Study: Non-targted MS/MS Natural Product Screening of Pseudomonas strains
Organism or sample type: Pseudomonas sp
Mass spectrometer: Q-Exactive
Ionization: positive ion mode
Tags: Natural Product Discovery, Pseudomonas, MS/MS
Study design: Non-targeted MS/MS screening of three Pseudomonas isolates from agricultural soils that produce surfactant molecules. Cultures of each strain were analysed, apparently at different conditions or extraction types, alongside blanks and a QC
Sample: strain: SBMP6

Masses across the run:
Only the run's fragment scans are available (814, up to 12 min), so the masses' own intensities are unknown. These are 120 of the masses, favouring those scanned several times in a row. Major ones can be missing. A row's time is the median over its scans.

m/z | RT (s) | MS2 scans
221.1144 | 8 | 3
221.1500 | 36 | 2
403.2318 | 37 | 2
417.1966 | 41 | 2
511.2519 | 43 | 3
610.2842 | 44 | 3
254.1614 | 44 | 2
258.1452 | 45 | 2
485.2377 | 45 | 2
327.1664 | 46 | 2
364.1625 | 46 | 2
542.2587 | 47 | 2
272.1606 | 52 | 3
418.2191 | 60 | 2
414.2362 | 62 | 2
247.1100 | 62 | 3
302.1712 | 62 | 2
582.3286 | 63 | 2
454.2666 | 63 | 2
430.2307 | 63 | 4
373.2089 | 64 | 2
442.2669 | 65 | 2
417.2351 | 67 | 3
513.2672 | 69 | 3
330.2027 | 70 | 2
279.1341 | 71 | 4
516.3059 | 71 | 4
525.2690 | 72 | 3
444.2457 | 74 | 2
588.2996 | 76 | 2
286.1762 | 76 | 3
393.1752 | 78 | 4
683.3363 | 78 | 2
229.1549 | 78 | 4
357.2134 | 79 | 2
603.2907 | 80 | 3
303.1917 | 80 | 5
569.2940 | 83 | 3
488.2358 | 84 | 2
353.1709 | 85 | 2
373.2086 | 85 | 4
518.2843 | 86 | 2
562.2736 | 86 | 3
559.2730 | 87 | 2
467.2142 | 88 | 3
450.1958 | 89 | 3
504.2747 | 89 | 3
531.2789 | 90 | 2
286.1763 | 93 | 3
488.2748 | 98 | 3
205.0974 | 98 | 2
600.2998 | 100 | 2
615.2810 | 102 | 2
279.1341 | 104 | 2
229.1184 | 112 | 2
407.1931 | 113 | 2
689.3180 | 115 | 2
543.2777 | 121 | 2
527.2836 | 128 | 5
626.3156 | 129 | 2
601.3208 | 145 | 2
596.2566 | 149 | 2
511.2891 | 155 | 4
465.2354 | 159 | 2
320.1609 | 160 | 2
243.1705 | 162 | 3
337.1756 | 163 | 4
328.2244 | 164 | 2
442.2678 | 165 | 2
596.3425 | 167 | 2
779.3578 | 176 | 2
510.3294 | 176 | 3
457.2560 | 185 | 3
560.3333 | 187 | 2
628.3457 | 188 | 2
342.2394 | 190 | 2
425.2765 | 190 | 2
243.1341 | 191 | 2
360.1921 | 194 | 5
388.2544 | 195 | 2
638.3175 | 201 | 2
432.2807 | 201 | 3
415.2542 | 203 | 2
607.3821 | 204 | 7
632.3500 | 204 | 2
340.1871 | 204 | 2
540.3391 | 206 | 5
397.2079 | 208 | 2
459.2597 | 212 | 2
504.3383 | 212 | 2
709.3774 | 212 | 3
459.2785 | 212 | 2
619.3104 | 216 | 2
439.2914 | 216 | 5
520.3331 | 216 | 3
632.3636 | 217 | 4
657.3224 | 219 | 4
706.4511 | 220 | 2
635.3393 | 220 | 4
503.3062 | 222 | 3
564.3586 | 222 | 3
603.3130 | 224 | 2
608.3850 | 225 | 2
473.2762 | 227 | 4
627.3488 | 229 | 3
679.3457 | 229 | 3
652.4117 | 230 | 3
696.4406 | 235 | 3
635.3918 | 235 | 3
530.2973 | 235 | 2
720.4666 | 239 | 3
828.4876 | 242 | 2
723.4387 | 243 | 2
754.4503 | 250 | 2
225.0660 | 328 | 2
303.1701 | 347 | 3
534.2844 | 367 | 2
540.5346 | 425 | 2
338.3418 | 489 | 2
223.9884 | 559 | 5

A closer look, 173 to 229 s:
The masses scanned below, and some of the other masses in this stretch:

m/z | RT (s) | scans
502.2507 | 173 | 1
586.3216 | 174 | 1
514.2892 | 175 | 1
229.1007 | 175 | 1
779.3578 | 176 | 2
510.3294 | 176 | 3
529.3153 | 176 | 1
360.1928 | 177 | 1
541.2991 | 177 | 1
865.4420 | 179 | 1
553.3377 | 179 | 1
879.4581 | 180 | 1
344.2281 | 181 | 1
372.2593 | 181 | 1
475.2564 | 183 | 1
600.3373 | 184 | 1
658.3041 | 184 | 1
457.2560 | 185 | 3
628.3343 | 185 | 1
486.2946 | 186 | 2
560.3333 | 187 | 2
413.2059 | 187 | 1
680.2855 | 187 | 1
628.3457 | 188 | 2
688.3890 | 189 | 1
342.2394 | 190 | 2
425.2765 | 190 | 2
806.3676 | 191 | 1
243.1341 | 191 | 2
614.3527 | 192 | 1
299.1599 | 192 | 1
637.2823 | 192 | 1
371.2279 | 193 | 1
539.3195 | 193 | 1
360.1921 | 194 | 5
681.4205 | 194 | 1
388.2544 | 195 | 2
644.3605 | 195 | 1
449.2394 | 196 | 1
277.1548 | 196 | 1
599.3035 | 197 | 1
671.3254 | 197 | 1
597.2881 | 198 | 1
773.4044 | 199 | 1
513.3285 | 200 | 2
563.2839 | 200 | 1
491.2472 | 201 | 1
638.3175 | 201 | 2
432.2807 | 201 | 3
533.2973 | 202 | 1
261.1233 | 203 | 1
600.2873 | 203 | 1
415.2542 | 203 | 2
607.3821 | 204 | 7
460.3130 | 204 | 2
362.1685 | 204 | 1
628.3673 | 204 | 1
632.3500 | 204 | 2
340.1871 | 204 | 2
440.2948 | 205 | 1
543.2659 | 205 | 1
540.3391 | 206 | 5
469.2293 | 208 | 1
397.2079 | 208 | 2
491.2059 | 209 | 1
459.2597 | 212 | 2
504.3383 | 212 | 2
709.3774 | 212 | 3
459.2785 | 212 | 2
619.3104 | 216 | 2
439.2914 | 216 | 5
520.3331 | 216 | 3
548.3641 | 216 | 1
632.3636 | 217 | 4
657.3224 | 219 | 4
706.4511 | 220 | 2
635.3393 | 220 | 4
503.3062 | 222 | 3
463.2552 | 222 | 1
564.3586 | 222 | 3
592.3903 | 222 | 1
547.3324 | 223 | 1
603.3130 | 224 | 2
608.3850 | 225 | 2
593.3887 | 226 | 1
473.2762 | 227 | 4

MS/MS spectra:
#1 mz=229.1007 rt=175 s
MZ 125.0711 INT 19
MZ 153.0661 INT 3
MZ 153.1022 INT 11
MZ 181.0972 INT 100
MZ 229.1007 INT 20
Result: Tentatively cyclo(methionylpropyl), CSCCC1NC(=O)C2CCCN2C1=O or a related isomer (C10H16N2O2S, [M+H]+). (p = 0.59).
Annotated peaks: m/z 125.0711 C6H9N2O+; m/z 153.1022 C8H13N2O+ (C2H4OS lost); m/z 181.0972 C9H13N2O2+ (CH4S lost); m/z 229.1007 C10H17N2O2S+ precursor

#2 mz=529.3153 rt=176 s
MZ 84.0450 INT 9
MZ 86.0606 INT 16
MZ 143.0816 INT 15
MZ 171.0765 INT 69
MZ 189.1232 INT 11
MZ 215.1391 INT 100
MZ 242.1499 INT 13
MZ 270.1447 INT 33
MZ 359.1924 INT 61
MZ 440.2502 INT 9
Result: Low-mass fragments fit 171.0765 C7H11N2O3+, 143.0816 C6H11N2O2+, 86.0606 C4H8NO+, 84.0450 C4H6NO+.

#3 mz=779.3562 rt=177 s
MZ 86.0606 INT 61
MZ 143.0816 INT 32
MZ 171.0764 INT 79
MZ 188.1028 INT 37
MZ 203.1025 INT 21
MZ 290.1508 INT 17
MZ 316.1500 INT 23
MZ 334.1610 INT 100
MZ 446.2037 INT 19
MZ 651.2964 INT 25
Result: Low-mass fragments fit 171.0764 C7H11N2O3+, 143.0816 C6H11N2O2+, 86.0606 C4H8NO+.

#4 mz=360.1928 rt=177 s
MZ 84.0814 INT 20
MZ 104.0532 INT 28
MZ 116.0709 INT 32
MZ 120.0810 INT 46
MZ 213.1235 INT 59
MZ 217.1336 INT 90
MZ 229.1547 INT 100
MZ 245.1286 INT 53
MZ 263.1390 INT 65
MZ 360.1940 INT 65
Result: [M+H]+ of C19H25N3O4; probably Pro-Phe-Pro, O=C(NC(Cc1ccccc1)C(=O)N1CCCC1C(=O)O)C1CCCN1 or a near isomer. (p = 0.72).
Annotated peaks: m/z 84.0814 C5H10N+; m/z 116.0709 C5H10NO2+; m/z 120.0810 C8H10N+; m/z 213.1235 C10H17N2O3+; m/z 217.1336 C13H17N2O+; m/z 229.1547 C11H21N2O3+; m/z 245.1286 C14H17N2O2+; m/z 263.1390 C14H19N2O3+ (C5H7NO lost); m/z 360.1940 C19H26N3O4+ precursor

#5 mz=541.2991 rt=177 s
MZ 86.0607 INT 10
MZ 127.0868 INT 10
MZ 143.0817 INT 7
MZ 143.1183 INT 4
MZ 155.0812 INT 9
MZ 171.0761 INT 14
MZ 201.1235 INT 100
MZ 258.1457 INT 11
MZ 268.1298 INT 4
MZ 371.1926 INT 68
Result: Low-mass fragments fit 143.0817 C6H11N2O2+, 127.0868 C6H11N2O+, 86.0607 C4H8NO+.

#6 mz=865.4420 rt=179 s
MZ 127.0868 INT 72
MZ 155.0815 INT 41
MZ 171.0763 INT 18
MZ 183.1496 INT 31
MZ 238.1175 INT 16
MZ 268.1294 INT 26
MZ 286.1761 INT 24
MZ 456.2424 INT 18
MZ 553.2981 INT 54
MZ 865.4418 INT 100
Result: Best ion formula, uncertain: C38H61N10O13+. (p = 0.56).
Annotated peaks: m/z 127.0868 C6H11N2O+; m/z 155.0815 C7H11N2O2+; m/z 171.0763 C7H11N2O3+; m/z 183.1496 C10H19N2O+; m/z 238.1175 C9H14N6O2+•; m/z 268.1294 C12H18N3O4+; m/z 286.1761 C13H24N3O4+; m/z 456.2424 C15H34N7O9+; m/z 865.4418 C38H61N10O13+ precursor

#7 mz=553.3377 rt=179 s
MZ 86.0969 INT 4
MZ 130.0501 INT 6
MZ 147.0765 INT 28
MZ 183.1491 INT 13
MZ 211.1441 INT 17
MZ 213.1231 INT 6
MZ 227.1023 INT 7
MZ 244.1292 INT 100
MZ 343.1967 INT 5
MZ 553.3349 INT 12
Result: Low-mass fragments fit 147.0765 C5H11N2O3+, 130.0501 C5H8NO3+.

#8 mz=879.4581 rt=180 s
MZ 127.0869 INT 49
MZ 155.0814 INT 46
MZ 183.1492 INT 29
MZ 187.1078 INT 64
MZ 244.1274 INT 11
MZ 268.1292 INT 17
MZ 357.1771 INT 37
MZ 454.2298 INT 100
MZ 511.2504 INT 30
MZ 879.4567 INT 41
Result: Best ion formula, uncertain: C39H63N10O13+. (p = 0.68).
Annotated peaks: m/z 127.0869 C6H11N2O+; m/z 155.0814 C7H11N2O2+; m/z 183.1492 C10H19N2O+; m/z 187.1078 C8H15N2O3+; m/z 268.1292 C12H18N3O4+; m/z 511.2504 C21H39N2O12+; m/z 879.4567 C39H63N10O13+ precursor

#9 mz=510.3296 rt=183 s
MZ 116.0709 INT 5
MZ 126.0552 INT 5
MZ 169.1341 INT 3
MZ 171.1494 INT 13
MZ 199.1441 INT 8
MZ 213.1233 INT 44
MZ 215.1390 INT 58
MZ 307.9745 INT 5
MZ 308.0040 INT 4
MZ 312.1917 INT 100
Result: Ion C25H44N5O6+, likely [M+H]+ of C25H43N5O6; structure open. This scan alone may not settle the call. (p = 0.85).
Possible structures for C25H43N5O6 [M+H]+ (probability): CC(C)C(N)C(=O)NC(C(=O)NC(C(=O)N1CCCC1C(=O)N1CCCC1C(=O)O)C(C)C)C(C)C, p=0.39; CC(C)C(N)C(=O)NC(C(=O)N1CCCC1C(=O)NC(C(=O)N1CCCC1C(=O)O)C(C)C)C(C)C, p=0.03; something else, p=0.58
Annotated peaks: m/z 116.0709 C5H10NO2+; m/z 126.0552 C6H8NO2+; m/z 171.1494 C9H19N2O+; m/z 199.1441 C10H19N2O2+; m/z 213.1233 C10H17N2O3+; m/z 215.1390 C10H19N2O3+; m/z 312.1917 C15H26N3O4+

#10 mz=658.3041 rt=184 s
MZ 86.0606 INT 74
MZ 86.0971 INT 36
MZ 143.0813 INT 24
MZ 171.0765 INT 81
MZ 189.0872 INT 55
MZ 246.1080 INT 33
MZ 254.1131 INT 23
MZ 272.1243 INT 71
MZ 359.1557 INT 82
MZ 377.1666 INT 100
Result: Best ion formula, uncertain: C27H44N7O12+. The call may need more than this one scan. (p = 0.72).
Annotated peaks: m/z 86.0606 C4H8NO+; m/z 86.0971 C5H12N+; m/z 143.0813 C6H11N2O2+; m/z 171.0765 C7H11N2O3+; m/z 189.0872 C7H13N2O4+; m/z 246.1080 C7H14N6O4+•; m/z 272.1243 C11H18N3O5+

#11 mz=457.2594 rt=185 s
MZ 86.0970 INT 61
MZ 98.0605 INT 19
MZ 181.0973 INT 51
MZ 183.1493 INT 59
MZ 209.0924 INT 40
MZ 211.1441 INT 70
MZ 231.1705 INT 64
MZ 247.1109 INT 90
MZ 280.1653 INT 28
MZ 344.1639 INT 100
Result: Low-mass fragments fit 98.0605 C5H8NO+, 86.0970 C5H12N+. Possible markers: 86.0970 (leucine or isoleucine immonium).

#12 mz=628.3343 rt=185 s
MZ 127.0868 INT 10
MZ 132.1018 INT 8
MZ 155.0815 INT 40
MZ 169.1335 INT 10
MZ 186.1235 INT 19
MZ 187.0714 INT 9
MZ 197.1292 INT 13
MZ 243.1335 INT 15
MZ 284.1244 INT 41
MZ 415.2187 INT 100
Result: Low-mass fragments fit 169.1335 C9H17N2O+, 155.0815 C7H11N2O2+, 132.1018 C6H14NO2+, 127.0868 C6H11N2O+. Formula candidates: C32H46N5O8+, score 0.10.

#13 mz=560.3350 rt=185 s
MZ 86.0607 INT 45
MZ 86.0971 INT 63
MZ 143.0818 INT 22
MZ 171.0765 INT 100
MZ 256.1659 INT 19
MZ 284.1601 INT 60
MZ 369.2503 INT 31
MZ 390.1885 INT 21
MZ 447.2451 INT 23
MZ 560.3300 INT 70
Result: Low-mass fragments fit 171.0765 C7H11N2O3+, 143.0818 C6H11N2O2+, 86.0971 C5H12N+, 86.0607 C4H8NO+. Possible markers: 86.0971 (leucine or isoleucine immonium).

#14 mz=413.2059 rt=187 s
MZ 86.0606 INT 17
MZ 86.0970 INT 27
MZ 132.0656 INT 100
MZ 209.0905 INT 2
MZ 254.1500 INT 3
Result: Low-mass fragments fit 132.0656 C5H10NO3+, 86.0970 C5H12N+, 86.0606 C4H8NO+. Possible markers: 86.0970 (leucine or isoleucine immonium).

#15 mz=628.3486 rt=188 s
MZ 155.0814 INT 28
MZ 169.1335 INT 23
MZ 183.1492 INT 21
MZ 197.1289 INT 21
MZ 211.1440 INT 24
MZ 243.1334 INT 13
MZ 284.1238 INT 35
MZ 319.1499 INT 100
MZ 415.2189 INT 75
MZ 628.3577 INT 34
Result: Low-mass fragments fit 169.1335 C9H17N2O+.

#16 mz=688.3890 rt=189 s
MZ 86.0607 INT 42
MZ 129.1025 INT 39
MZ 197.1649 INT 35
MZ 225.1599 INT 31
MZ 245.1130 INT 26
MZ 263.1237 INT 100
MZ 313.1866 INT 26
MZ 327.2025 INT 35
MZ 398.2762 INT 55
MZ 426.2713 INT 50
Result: Low-mass fragments fit 129.1025 C6H13N2O+, 86.0607 C4H8NO+.

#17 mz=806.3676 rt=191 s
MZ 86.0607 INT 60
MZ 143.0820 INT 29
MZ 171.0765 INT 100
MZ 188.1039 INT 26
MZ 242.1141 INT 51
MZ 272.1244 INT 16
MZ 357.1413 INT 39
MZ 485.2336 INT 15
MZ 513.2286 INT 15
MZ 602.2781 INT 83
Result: Ion C35H52N9O13+, likely [M+H]+ of C35H51N9O13; structure open. (p = 0.77).
Possible structures for C35H51N9O13 [M+H]+ (probability): CC(NC(=O)C(NC(=O)CNC(=O)C(CC(=O)O)NC(=O)C(C)NC(=O)CNC(=O)C1CC(O)CN1C(=O)C(Cc1ccccc1)NC(=O)CN)C(C)C)C(=O)O (in silico), p=0.14; something else, p=0.86
Annotated peaks: m/z 86.0607 C4H8NO+; m/z 143.0820 C6H11N2O2+; m/z 171.0765 C7H11N2O3+; m/z 188.1039 C7H14N3O3+; m/z 242.1141 C10H16N3O4+; m/z 272.1244 C11H18N3O5+; m/z 357.1413 C14H21N4O7+; m/z 602.2781 C24H40N7O11+

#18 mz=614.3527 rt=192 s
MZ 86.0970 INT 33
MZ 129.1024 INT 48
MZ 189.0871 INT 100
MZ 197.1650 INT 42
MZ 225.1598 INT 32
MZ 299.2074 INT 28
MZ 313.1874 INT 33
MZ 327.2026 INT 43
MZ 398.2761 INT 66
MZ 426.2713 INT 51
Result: Ion C27H48N7O9+, likely [M+H]+ of C27H47N7O9; structure open. (p = 0.90).
Annotated peaks: m/z 86.0970 C5H12N+; m/z 129.1024 C6H13N2O+; m/z 189.0871 C7H13N2O4+; m/z 197.1650 C11H21N2O+; m/z 225.1598 C12H21N2O2+; m/z 299.2074 C12H25N7O2+•

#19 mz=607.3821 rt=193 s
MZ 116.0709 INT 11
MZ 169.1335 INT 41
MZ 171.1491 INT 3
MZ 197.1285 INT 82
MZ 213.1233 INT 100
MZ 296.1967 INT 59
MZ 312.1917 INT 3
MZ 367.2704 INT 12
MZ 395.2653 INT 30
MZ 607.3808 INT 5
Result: Tentatively CC(C)C(NC(=O)C1CCCN1)C(=O)NC(C(=O)NC(C(=O)N1CCCC1C(=O)N1CCCC1C(=O)O)C(C)C)C(C)C or a related isomer (C30H50N6O7, [M+H]+). (p = 0.64).
Annotated peaks: m/z 116.0709 C5H10NO2+; m/z 169.1335 C9H17N2O+; m/z 197.1285 C10H17N2O2+; m/z 213.1233 C10H17N2O3+; m/z 296.1967 C15H26N3O3+; m/z 395.2653 C20H35N4O4+; m/z 607.3808 C30H51N6O7+ precursor

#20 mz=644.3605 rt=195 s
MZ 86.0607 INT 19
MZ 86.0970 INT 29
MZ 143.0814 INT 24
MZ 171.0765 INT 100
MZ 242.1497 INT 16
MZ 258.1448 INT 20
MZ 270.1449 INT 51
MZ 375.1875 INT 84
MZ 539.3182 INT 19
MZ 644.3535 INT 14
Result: Ion C28H50N7O10+, likely [M+H]+ of C28H49N7O10; structure open. (p = 0.77).
Annotated peaks: m/z 86.0607 C4H8NO+; m/z 86.0970 C5H12N+; m/z 143.0814 C6H11N2O2+; m/z 171.0765 C7H11N2O3+; m/z 242.1497 C11H20N3O3+; m/z 258.1448 C11H20N3O4+; m/z 270.1449 C12H20N3O4+; m/z 375.1875 C15H27N4O7+

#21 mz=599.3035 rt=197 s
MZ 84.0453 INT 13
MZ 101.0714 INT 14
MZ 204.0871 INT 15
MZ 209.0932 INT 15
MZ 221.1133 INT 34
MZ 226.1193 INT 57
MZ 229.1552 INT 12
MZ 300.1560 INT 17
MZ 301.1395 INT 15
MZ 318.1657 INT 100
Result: Low-mass fragments fit 101.0714 C4H9N2O+.

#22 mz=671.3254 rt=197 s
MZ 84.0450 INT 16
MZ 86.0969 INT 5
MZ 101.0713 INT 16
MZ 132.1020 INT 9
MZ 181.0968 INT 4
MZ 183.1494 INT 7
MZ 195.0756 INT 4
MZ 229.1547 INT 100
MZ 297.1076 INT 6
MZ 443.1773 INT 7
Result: Low-mass fragments fit 132.1020 C6H14NO2+, 101.0713 C4H9N2O+, 84.0450 C4H6NO+. Possible markers: 84.0450 (glutamate or glutamine fragment).

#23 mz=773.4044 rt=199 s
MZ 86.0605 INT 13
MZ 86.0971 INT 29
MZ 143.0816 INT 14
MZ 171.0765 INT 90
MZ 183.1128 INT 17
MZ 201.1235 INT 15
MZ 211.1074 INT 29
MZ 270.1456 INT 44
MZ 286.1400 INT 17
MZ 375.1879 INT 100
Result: Low-mass fragments fit 171.0765 C7H11N2O3+, 143.0816 C6H11N2O2+, 86.0605 C4H8NO+.

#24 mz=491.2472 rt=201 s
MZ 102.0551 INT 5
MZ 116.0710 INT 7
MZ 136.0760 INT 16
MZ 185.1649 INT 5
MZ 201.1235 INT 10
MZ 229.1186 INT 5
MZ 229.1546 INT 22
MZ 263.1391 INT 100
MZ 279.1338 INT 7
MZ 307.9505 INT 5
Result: Low-mass fragments fit 136.0760 C8H10NO+, 116.0710 C5H10NO2+, 102.0551 C4H8NO2+. Possible markers: 136.0760 (tyrosine immonium).

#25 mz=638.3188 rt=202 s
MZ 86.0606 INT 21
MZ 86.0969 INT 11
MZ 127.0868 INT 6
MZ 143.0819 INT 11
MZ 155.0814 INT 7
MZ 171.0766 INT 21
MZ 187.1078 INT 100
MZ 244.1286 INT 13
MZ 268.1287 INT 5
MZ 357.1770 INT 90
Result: Low-mass fragments fit 171.0766 C7H11N2O3+, 143.0819 C6H11N2O2+, 127.0868 C6H11N2O+, 86.0969 C5H12N+, 86.0606 C4H8NO+.

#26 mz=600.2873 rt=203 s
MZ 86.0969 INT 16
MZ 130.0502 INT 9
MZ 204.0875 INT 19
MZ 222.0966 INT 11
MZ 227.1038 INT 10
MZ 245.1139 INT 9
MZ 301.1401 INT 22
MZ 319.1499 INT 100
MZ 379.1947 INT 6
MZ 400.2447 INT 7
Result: Low-mass fragments fit 130.0502 C5H8NO3+, 86.0969 C5H12N+. Possible markers: 86.0969 (leucine or isoleucine immonium).

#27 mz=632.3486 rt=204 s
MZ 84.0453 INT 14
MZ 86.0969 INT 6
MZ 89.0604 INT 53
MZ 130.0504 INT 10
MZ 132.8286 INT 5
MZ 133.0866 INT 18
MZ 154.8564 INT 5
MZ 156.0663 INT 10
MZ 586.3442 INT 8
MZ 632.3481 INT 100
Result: Neutral losses: CH2O2 to 586.3442. Formula candidates: C27H54NO15+, score 0.63. Under C27H54NO15+: assigned product ions: 586.3442 C26H52NO13+, 156.0663 C7H10NO3+, 133.0866 C6H13O3+, 130.0504 C5H8NO3+, 89.0604 C4H9O2+, 86.0969 C5H12N+, 84.0453 C4H6NO+.

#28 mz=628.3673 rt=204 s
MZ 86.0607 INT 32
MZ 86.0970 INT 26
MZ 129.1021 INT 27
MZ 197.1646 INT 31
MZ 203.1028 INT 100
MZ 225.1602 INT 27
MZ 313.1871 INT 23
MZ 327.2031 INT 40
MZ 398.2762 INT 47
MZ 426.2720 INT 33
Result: Low-mass fragments fit 129.1021 C6H13N2O+, 86.0970 C5H12N+, 86.0607 C4H8NO+. Possible markers: 86.0970 (leucine or isoleucine immonium).

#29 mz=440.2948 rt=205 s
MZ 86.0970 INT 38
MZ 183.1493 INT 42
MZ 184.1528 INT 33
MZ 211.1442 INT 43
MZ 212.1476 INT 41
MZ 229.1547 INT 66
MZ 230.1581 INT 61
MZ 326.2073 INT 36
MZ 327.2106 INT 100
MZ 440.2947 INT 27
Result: Ion C22H39N4O5+, likely [M+H]+ of C22H38N4O5; structure open. The selected precursor is its M+1 isotope peak. (p = 0.91)

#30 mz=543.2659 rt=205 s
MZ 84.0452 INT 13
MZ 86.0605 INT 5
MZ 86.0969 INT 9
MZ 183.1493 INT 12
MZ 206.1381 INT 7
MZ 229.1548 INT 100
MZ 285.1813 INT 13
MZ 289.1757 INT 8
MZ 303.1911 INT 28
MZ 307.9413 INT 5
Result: Low-mass fragments fit 86.0969 C5H12N+, 86.0605 C4H8NO+.

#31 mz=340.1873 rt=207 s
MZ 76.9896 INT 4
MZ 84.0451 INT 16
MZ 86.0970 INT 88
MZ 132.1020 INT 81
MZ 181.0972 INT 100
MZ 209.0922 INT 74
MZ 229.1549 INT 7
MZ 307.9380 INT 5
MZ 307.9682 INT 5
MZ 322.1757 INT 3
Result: Ion C16H26N3O5+, likely [M+H]+ of C16H25N3O5; structure open. (p = 0.74).
Possible structures for C16H25N3O5 [M+H]+ (probability): CC(C)CC(NC(=O)C1CCCN1C(=O)C1CCC(=O)N1)C(=O)O (in silico), p=0.08; CCC(C)C(NC(=O)C1CCCN1C(=O)C1CCC(=O)N1)C(=O)O (in silico), p=0.06; something else, p=0.86
Annotated peaks: m/z 84.0451 C4H6NO+; m/z 86.0970 C5H12N+; m/z 132.1020 C6H14NO2+; m/z 181.0972 C9H13N2O2+; m/z 209.0922 C10H13N2O3+; m/z 229.1549 C11H21N2O3+

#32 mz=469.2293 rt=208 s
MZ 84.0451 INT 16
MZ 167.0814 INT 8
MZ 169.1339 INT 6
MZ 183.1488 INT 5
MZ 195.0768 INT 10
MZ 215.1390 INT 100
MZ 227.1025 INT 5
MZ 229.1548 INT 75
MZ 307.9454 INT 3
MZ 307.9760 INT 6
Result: Low-mass fragments fit 169.1339 C9H17N2O+, 167.0814 C8H11N2O2+.

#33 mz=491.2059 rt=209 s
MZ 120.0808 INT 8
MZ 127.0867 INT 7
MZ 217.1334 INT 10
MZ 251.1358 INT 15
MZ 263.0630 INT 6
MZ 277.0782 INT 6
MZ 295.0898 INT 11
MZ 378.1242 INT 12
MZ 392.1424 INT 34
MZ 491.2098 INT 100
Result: Low-mass fragments fit 127.0867 C6H11N2O+, 120.0808 C8H10N+. Possible markers: 120.0808 (phenylalanine immonium).

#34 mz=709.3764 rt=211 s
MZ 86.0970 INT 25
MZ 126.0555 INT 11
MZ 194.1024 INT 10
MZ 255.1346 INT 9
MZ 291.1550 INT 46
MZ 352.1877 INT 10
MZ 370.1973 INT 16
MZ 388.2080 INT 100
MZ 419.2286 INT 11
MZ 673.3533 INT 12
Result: Low-mass fragments fit 126.0555 C6H8NO2+, 86.0970 C5H12N+. Possible markers: 86.0970 (leucine or isoleucine immonium).

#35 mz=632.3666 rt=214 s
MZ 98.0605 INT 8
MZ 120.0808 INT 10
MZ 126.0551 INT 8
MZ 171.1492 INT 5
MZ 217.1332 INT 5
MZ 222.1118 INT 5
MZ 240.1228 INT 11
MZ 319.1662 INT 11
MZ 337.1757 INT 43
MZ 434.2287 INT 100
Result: Low-mass fragments fit 126.0551 C6H8NO2+, 120.0808 C8H10N+, 98.0605 C5H8NO+.

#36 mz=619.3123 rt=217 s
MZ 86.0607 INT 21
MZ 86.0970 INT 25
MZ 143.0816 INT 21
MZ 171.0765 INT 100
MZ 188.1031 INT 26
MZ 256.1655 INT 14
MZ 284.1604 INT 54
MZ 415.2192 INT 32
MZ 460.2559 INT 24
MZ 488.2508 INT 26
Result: Low-mass fragments fit 171.0765 C7H11N2O3+, 143.0816 C6H11N2O2+, 86.0970 C5H12N+, 86.0607 C4H8NO+. Possible markers: 86.0970 (leucine or isoleucine immonium). Formula candidates: C26H47N6O9S+, score 0.16.

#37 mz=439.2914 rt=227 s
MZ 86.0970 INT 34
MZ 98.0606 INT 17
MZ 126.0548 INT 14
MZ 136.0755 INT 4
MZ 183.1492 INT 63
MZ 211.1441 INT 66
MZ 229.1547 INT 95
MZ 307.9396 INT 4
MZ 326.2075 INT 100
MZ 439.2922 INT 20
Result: Ion C22H39N4O5+, likely [M+H]+ of C22H38N4O5; structure open. (p = 0.97).
Possible structures for C22H38N4O5 [M+H]+ (probability): CC(C)CC(N)C(=O)N1CCCC1C(=O)N1CCCC1C(=O)NC(CC(C)C)C(=O)O, p=0.09; CCC(C)C(N)C(=O)N1CCCC1C(=O)N1CCCC1C(=O)NC(CC(C)C)C(=O)O (in silico), p=0.07; CCC(C)C(NC(=O)C1CCCN1C(=O)C1CCCN1C(=O)C(N)CC(C)C)C(=O)O (in silico), p=0.04; CCC(C)C(N)C(=O)N1CCCC1C(=O)N1CCCC1C(=O)NC(C(=O)O)C(C)CC (in silico), p=0.04; something else, p=0.76
Annotated peaks: m/z 86.0970 C5H12N+; m/z 98.0606 C5H8NO+; m/z 126.0548 C6H8NO2+; m/z 183.1492 C10H19N2O+; m/z 211.1441 C11H19N2O2+; m/z 229.1547 C11H21N2O3+; m/z 326.2075 C16H28N3O4+; m/z 439.2922 C22H39N4O5+ precursor

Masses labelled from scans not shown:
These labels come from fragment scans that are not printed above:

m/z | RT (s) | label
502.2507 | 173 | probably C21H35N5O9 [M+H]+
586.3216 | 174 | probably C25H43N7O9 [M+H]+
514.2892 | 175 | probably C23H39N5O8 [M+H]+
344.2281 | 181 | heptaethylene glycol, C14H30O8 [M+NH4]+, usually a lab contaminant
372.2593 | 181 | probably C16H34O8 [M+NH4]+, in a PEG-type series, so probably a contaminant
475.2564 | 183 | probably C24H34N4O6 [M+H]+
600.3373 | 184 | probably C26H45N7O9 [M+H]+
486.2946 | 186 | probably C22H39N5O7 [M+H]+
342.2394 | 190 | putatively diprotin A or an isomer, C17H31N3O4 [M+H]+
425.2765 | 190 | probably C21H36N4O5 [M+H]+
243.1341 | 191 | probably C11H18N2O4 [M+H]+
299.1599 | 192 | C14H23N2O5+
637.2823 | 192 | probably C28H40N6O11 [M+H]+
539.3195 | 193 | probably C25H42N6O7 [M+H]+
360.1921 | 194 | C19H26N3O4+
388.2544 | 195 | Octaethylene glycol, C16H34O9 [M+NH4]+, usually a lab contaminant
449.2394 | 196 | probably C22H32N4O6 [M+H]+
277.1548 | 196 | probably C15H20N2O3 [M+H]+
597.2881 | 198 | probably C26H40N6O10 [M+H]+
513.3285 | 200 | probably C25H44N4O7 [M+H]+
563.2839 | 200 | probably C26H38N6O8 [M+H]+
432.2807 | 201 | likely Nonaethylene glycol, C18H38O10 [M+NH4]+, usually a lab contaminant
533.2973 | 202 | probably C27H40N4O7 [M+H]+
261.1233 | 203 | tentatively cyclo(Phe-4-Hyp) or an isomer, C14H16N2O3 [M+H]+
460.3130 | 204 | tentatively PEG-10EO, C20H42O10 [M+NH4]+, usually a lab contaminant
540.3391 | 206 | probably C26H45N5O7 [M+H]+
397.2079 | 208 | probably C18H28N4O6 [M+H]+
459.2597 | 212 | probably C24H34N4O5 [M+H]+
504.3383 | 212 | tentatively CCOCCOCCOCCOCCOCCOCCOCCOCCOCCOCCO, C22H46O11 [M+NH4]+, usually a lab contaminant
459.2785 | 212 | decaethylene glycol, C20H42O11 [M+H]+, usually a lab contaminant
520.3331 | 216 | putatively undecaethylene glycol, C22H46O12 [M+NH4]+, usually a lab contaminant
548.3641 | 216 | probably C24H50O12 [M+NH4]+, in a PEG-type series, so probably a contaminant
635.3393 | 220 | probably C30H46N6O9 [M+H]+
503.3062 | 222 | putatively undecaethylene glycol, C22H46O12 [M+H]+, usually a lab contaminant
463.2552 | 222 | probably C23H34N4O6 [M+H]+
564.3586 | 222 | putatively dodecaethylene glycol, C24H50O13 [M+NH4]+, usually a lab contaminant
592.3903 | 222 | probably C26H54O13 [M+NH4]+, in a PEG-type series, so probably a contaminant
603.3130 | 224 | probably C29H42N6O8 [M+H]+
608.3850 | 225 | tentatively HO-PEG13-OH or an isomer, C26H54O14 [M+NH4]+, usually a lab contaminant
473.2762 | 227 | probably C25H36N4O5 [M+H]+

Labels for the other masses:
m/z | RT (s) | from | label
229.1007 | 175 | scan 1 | tentatively cyclo(methionylpropyl) or an isomer, C10H16N2O2S [M+H]+
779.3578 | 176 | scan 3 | no label
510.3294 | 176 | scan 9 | probably C25H43N5O6 [M+H]+
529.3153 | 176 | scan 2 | no label
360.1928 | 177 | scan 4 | likely Pro-Phe-Pro or an isomer, C19H25N3O4 [M+H]+
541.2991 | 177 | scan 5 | no label
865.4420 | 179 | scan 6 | tentatively C38H61N10O13+
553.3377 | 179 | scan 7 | no label
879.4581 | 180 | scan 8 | tentatively C39H63N10O13+
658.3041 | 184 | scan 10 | tentatively C27H44N7O12+
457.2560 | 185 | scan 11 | no label
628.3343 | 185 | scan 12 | no label
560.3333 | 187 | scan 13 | no label
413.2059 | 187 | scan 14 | no label
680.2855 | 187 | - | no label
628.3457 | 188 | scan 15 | no label
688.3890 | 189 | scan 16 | no label
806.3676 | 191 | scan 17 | probably C35H51N9O13 [M+H]+
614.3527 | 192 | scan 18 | probably C27H47N7O9 [M+H]+
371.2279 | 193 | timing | probably [M+H]+ of the molecule that gives 388.2544 (Octaethylene glycol), usually a lab contaminant
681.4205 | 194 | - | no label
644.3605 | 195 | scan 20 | probably C28H49N7O10 [M+H]+
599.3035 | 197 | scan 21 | no label
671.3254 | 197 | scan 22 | no label
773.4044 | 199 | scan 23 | no label
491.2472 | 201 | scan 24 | no label
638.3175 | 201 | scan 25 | no label
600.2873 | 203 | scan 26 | no label
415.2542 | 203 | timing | probably [M+H]+ of the molecule that gives 432.2807 (likely Nonaethylene glycol), usually a lab contaminant
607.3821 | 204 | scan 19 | tentatively CC(C)C(NC(=O)C1CCCN1)C(=O)NC(C(=O)NC(C(=O)N1CCCC1C(=O)N1CCCC1C(=O)O)C(C)C)C(C)C or an isomer, C30H50N6O7 [M+H]+
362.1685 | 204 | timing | probably [M+Na]+ of the molecule that gives 340.1871 (C16H25N3O5)
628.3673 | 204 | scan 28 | no label
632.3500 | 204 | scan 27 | no label
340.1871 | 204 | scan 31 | probably C16H25N3O5 [M+H]+
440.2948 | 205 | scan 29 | perhaps an isotope peak of C22H39N4O5+
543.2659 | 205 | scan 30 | no label
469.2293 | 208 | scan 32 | no label
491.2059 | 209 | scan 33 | no label
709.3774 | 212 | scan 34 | no label
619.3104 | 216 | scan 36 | no label
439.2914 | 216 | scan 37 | probably C22H38N4O5 [M+H]+
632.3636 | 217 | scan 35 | no label
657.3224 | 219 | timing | probably [M+Na]+ of the molecule that gives 635.3393 (C30H46N6O9)
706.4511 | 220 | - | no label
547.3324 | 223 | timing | probably [M+H]+ of the molecule that gives 564.3586 (putatively dodecaethylene glycol), usually a lab contaminant
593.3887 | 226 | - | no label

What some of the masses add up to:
- At 195 s, 2 masses probably come from one molecule, Octaethylene glycol (C16H34O9), usually a lab contaminant: 388.2544 [M+NH4]+ and 371.2279 [M+H]+.
- At 201 s, 2 masses probably come from one molecule, likely Nonaethylene glycol (C18H38O10), usually a lab contaminant: 432.2807 [M+NH4]+ and 415.2542 [M+H]+.
- At 204 s, 2 masses probably come from one molecule, C16H25N3O5: 340.1871 [M+H]+ and 362.1685 [M+Na]+.
- At 220 s, 2 masses probably come from one molecule, C30H46N6O9: 635.3393 [M+H]+ and 657.3224 [M+Na]+.
- At 222 s, 2 masses probably come from one molecule, putatively dodecaethylene glycol (C24H50O13), usually a lab contaminant: 564.3586 [M+NH4]+ and 547.3324 [M+H]+.